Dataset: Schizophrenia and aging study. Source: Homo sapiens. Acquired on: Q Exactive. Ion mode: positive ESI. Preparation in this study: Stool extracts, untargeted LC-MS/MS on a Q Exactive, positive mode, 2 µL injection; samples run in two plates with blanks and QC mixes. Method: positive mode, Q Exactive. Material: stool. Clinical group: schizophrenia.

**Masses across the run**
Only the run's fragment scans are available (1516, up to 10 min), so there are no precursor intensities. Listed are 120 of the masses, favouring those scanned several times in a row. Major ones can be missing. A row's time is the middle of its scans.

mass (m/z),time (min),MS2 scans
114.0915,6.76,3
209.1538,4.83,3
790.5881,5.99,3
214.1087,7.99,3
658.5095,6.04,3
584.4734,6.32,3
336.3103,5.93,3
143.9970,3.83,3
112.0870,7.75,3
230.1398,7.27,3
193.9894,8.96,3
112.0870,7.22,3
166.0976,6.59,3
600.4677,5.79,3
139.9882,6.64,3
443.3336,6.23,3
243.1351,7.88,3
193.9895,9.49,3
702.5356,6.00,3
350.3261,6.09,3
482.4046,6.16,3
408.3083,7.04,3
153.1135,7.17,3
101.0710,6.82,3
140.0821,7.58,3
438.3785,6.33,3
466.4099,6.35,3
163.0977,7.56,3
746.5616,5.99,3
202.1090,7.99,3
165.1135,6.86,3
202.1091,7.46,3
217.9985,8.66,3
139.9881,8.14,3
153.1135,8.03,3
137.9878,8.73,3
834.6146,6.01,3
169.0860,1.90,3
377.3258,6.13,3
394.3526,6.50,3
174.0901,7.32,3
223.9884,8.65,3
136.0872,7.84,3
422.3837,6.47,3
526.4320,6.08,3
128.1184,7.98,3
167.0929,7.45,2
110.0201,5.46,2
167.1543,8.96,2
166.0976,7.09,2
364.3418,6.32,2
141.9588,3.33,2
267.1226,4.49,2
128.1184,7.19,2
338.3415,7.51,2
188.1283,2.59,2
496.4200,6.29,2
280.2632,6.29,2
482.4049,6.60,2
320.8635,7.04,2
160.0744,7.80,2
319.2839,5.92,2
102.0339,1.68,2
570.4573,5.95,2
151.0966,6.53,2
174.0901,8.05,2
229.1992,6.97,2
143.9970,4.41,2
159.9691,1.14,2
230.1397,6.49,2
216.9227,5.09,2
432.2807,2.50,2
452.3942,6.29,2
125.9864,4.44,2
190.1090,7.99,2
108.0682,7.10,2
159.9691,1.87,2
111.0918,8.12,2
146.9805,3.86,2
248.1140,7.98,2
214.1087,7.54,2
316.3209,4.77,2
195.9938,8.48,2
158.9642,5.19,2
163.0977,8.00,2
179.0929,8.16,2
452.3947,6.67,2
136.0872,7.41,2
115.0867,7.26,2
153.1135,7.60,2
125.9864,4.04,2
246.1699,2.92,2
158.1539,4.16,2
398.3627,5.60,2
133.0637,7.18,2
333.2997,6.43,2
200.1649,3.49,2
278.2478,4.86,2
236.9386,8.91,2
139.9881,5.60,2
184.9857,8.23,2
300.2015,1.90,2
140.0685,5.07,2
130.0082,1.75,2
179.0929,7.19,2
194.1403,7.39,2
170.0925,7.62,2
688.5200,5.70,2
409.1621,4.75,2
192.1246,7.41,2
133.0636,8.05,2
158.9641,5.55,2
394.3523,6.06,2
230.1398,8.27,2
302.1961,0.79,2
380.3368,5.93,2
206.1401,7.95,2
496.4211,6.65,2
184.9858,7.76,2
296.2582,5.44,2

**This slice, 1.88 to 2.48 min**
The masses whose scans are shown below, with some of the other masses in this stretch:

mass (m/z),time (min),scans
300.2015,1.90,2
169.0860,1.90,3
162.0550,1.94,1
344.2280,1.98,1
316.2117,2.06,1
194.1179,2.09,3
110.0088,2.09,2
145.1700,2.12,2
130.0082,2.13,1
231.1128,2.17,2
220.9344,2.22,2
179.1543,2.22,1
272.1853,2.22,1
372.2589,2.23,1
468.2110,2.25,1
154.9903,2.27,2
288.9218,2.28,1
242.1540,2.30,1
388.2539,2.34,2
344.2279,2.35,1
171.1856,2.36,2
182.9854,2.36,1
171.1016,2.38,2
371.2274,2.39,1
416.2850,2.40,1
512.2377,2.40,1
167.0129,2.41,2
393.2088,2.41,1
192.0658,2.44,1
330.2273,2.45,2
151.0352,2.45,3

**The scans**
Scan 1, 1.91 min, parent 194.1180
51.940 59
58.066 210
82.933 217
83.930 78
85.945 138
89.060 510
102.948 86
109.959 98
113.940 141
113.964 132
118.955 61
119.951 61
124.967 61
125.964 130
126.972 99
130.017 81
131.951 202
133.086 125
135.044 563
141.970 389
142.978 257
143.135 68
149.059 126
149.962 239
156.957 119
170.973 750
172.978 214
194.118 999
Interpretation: Tentative composition C11H16NO2+. This scan alone may not settle the call. Some main peaks are unassigned, so the spectrum may be mixed.

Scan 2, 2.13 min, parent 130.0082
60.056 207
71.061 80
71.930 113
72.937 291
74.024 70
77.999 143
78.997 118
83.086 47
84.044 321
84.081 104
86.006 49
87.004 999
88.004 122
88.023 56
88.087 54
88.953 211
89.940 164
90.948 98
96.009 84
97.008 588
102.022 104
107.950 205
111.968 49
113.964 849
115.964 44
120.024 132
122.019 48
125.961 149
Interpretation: No confident match or formula.

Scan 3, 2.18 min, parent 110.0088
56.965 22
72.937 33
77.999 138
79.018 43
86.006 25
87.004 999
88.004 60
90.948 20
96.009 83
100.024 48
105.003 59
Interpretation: Probably not a sample metabolite as such: magnesium adduct ion, MgC3H4NO2+. (p = 0.94)

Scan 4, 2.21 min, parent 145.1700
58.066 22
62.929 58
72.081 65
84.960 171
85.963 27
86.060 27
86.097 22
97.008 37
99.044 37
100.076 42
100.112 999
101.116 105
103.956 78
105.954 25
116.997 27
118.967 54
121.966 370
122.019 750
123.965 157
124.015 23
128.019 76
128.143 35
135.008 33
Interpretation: Ion C8H21N2+, likely [M+H]+ of C8H20N2; structure open. Some main peaks are unassigned, so the spectrum may be mixed.

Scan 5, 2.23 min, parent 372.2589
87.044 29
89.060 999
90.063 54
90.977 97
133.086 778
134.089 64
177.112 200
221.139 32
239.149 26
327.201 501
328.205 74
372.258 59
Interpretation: Ion C16H38NO8+, likely [M+NH4]+ of C16H34O8; structure open. (p = 0.93). Class: Organooxygen compounds.
Fragment ions:
  89.060 = C4H9O2+
  133.086 = C6H13O3+
  177.112 = C8H17O4+
  327.201 = C14H31O8+ loss of C2H7N
  372.258 = C16H38NO8+ (precursor)
Candidates for C16H34O8 [M+NH4]+, with the chance of each:
  CCOCCOCCOCCOCCOCCOCCOCCO, p=0.20
  none of these, p=0.80

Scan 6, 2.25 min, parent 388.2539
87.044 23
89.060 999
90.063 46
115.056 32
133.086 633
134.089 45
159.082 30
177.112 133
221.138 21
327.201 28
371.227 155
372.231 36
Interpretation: [M+NH4]+ of C16H34O9, probably Octaethylene glycol, OCCOCCOCCOCCOCCOCCOCCOCCO. (p = 0.89). Class: Organooxygen compounds.
Fragment ions:
  89.060 = C4H9O2+ (piece *CCOCCO)
  133.086 = C6H13O3+ (piece *CCOCCOCCO)
  177.112 = C8H17O4+ (piece *CCOCCOCCOCCO)
  371.227 = C16H35O9+ loss of NH3
Candidates for C16H34O9 [M+NH4]+, with the chance of each:
  Octaethylene glycol, OCCOCCOCCOCCOCCOCCOCCOCCO, p=0.89
  none of these, p=0.11

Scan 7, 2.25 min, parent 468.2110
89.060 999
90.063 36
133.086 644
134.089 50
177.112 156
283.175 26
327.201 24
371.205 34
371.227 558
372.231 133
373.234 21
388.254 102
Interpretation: [M+NH4]+ of C16H34O12S; best candidate, uncertain: O=S(=O)(O)OCCOCCOCCOCCOCCOCCOCCOCCO. (p = 0.65). Class: Organic sulfuric acids and derivatives.
Fragment ions:
  89.060 = C4H9O2+
  133.086 = C6H13O3+
  177.112 = C8H17O4+
  371.227 = C16H35O9+ loss of H3NO3S
Candidates for C16H34O12S [M+NH4]+, with the chance of each:
  O=S(=O)(O)OCCOCCOCCOCCOCCOCCOCCOCCO, p=0.65
  none of these, p=0.35

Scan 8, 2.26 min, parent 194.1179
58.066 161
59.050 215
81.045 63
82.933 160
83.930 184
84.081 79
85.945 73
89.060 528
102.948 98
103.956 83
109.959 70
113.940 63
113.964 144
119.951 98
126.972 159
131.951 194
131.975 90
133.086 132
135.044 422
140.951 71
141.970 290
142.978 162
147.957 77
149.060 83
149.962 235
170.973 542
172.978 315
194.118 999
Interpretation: Tentative composition C11H16NO2+. This scan alone may not settle the call. Some main peaks are unassigned, so the spectrum may be mixed.

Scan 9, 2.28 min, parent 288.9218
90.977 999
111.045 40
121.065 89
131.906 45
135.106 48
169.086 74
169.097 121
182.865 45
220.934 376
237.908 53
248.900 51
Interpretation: Likely inorganic or metal-containing ion. (p = 0.65)

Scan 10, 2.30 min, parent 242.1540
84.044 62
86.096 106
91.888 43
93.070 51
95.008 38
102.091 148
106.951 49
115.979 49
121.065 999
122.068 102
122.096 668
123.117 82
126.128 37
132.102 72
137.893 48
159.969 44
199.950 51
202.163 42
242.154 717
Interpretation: Ion formula C16H20NO+; adduct and structure open. (p = 1.00).
Fragment ions:
  84.044 = C4H6NO+ loss of C12H14
  86.096 = C5H12N+ loss of C11H8O
  93.070 = C7H9+ loss of C9H11NO
  102.091 = C5H12NO+ loss of C11H8
  121.065 = C8H9O+ loss of C8H11N
  122.096 = C8H12N+ loss of C8H8O
  123.117 = C9H15+ loss of C7H5NO
  242.154 = C16H20NO+ (precursor)

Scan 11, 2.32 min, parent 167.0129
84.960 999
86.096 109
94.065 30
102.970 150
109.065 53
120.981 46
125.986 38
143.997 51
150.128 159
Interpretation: Likely inorganic or metal-containing ion. (p = 0.80)

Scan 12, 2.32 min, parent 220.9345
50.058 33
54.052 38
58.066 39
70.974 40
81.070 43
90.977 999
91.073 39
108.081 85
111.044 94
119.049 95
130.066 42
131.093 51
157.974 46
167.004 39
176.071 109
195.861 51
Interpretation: No confident match or formula.

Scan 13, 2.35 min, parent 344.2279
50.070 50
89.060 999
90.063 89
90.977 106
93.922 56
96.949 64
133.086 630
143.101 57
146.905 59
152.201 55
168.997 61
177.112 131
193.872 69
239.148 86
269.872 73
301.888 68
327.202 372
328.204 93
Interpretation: [M+NH4]+ of C14H30O8, probably heptaethylene glycol, OCCOCCOCCOCCOCCOCCOCCO. (p = 0.88). Class: Organooxygen compounds. This scan alone may not settle the call.
Fragment ions:
  89.060 = C4H9O2+ (piece *CCOCCO)
  133.086 = C6H13O3+ (piece *CCOCCOCCO)
  177.112 = C8H17O4+ (piece *CCOCCOCCOCCO)
  239.148 = C10H23O6+ (piece *OCCOCCOCCOCCOCCO)
  327.202 = C14H31O8+ loss of NH3
Candidates for C14H30O8 [M+NH4]+, with the chance of each:
  heptaethylene glycol, OCCOCCOCCOCCOCCOCCOCCO, p=0.88
  none of these, p=0.12

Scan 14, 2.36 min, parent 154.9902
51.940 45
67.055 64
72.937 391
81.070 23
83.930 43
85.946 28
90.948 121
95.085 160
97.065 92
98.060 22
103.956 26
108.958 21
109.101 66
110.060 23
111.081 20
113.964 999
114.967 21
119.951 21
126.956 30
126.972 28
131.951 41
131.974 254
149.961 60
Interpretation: Likely inorganic or metal-containing ion. (p = 0.80)

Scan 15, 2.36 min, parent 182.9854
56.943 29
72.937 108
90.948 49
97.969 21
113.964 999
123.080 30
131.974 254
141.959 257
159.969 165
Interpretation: Likely inorganic or metal-containing ion. (p = 0.80)

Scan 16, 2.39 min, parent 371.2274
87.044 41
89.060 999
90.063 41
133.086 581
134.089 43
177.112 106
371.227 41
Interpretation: Appears at about the same time as scan 6, and the two masses fit one molecule, C16H34O9, as [M+NH4]+ there and [M+H]+ here. That would make the ion C16H35O9+.
Fragment ions:
  87.044 = C4H7O2+
  89.060 = C4H9O2+
  133.086 = C6H13O3+
  177.112 = C8H17O4+ loss of C8H18O5
  371.227 = C16H35O9+ (precursor)

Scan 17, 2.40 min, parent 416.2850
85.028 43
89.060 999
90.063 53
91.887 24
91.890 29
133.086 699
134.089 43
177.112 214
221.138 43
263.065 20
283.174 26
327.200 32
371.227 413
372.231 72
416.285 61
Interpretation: Ion C18H42NO9+, likely [M+NH4]+ of C18H38O9; structure open. (p = 0.84). Class: Organooxygen compounds.
Fragment ions:
  85.028 = C4H5O2+
  89.060 = C4H9O2+
  133.086 = C6H13O3+
  177.112 = C8H17O4+
  221.138 = C10H21O5+
  371.227 = C16H35O9+ loss of C2H7N
  416.285 = C18H42NO9+ (precursor)
Candidates for C18H38O9 [M+NH4]+, with the chance of each:
  3,6,9,12,15,18,21,24-octaoxahexacosan-1-ol, CCOCCOCCOCCOCCOCCOCCOCCOCCO, p=0.41
  none of these, p=0.59

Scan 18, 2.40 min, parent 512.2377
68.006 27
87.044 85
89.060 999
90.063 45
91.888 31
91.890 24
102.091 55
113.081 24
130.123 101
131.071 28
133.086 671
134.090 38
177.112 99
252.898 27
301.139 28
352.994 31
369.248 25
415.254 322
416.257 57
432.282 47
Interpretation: [M+NH4]+ of C18H38O13S; best candidate, uncertain: O=S(=O)(O)OCCOCCOCCOCCOCCOCCOCCOCCOCCO. (p = 0.70). Class: Organic sulfuric acids and derivatives.
Fragment ions:
  87.044 = C4H7O2+
  89.060 = C4H9O2+
  133.086 = C6H13O3+
  177.112 = C8H17O4+
  415.254 = C18H39O10+ loss of H3NO3S
Candidates for C18H38O13S [M+NH4]+, with the chance of each:
  O=S(=O)(O)OCCOCCOCCOCCOCCOCCOCCOCCOCCO, p=0.70
  none of these, p=0.30

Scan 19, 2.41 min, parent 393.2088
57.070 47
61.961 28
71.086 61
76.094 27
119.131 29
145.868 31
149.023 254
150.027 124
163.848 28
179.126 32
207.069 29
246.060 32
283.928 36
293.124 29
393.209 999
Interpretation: Elutes with scan 6, and together they fit one molecule, C16H34O9, as [M+NH4]+ there and [M+Na]+ here. The ion is then C16H34NaO9+.

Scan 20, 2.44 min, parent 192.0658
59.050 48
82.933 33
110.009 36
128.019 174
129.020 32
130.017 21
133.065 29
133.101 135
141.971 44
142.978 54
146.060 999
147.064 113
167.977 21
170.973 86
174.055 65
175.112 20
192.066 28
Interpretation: [M+H]+ of C10H9NO3; best candidate, uncertain: 5-hydroxyindole-3-acetic acid, O=C(O)Cc1c[nH]c2ccc(O)cc12. (p = 0.54). Class: Indoles and derivatives.
Fragment ions:
  146.060 = C9H8NO+ loss of CH2O2
  174.055 = C10H8NO2+ loss of H2O
  192.066 = C10H10NO3+ (precursor)
Candidates for C10H9NO3 [M+H]+, with the chance of each:
  5-hydroxyindole-3-acetic acid, O=C(O)Cc1c[nH]c2ccc(O)cc12, p=0.54
  (2-oxo-2,3-dihydro-1H-indol-3-yl)acetic acid, O=C(O)CC1C(O)=Nc2ccccc21, p=0.07
  none of these, p=0.39

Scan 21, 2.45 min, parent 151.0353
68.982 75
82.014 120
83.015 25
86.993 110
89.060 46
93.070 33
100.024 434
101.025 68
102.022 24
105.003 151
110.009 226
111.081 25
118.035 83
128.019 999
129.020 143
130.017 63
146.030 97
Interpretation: Probably not a sample metabolite as such: magnesium adduct ion, MgC5H7N2O2+. (p = 0.79)

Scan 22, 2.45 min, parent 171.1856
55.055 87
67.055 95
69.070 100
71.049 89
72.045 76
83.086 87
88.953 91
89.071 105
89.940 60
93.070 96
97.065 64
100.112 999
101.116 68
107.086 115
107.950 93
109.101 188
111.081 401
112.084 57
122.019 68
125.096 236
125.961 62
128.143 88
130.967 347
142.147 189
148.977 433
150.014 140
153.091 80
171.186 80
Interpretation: Ion C10H23N2+, likely [M+H]+ of C10H22N2; structure open. Some main peaks are unassigned, so the spectrum may be mixed.

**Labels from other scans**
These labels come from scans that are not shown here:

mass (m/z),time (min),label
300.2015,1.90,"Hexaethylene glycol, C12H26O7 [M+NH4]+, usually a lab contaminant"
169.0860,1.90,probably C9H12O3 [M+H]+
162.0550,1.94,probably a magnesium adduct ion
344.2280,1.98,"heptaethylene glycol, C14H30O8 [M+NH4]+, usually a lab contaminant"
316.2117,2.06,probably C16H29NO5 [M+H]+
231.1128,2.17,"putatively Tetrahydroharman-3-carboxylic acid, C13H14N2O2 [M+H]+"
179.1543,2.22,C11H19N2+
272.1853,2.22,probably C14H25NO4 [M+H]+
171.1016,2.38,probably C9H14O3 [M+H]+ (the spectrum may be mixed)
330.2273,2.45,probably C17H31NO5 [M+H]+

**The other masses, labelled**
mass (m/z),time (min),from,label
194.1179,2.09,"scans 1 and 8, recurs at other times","tentatively C11H16NO2+ (the spectrum may be mixed) (perhaps background, or a peak's tail)"
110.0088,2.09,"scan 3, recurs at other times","probably a magnesium adduct ion (perhaps background, or a peak's tail)"
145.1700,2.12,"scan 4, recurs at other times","probably C8H20N2 [M+H]+ (the spectrum may be mixed) (perhaps background, or a peak's tail)"
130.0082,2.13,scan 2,not assigned
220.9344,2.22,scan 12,not assigned
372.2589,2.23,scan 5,probably C16H34O8 [M+NH4]+
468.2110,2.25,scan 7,"tentatively O=S(=O)(O)OCCOCCOCCOCCOCCOCCOCCOCCO, C16H34O12S [M+NH4]+, usually a lab contaminant"
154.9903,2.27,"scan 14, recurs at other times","probably an inorganic or metal-containing ion (perhaps background, or a peak's tail)"
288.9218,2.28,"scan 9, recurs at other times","probably an inorganic or metal-containing ion (perhaps background, or a peak's tail)"
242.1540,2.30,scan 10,C16H20NO+
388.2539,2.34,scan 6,"likely Octaethylene glycol, C16H34O9 [M+NH4]+, usually a lab contaminant"
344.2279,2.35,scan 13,"likely heptaethylene glycol, C14H30O8 [M+NH4]+, usually a lab contaminant"
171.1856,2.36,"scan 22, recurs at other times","probably C10H22N2 [M+H]+ (the spectrum may be mixed) (perhaps background, or a peak's tail)"
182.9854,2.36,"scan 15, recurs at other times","probably an inorganic or metal-containing ion (perhaps background, or a peak's tail)"
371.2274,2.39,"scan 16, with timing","probably [M+H]+ of the molecule that gives 388.2539 (likely Octaethylene glycol), usually a lab contaminant"
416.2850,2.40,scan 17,probably C18H38O9 [M+NH4]+
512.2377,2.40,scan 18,"tentatively O=S(=O)(O)OCCOCCOCCOCCOCCOCCOCCOCCOCCO, C18H38O13S [M+NH4]+, usually a lab contaminant"
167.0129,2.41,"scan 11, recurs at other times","probably an inorganic or metal-containing ion (perhaps background, or a peak's tail)"
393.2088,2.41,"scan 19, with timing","probably [M+Na]+ of the molecule that gives 388.2539 (likely Octaethylene glycol), usually a lab contaminant"
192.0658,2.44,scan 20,"tentatively 5-hydroxyindole-3-acetic acid, C10H9NO3 [M+H]+"
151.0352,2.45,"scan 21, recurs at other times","probably a magnesium adduct ion (perhaps background, or a peak's tail)"

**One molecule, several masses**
- At 2.34 min, 3 masses probably come from one molecule, likely Octaethylene glycol (C16H34O9), usually a lab contaminant: 388.2539 [M+NH4]+, 371.2274 [M+H]+ and 393.2088 [M+Na]+.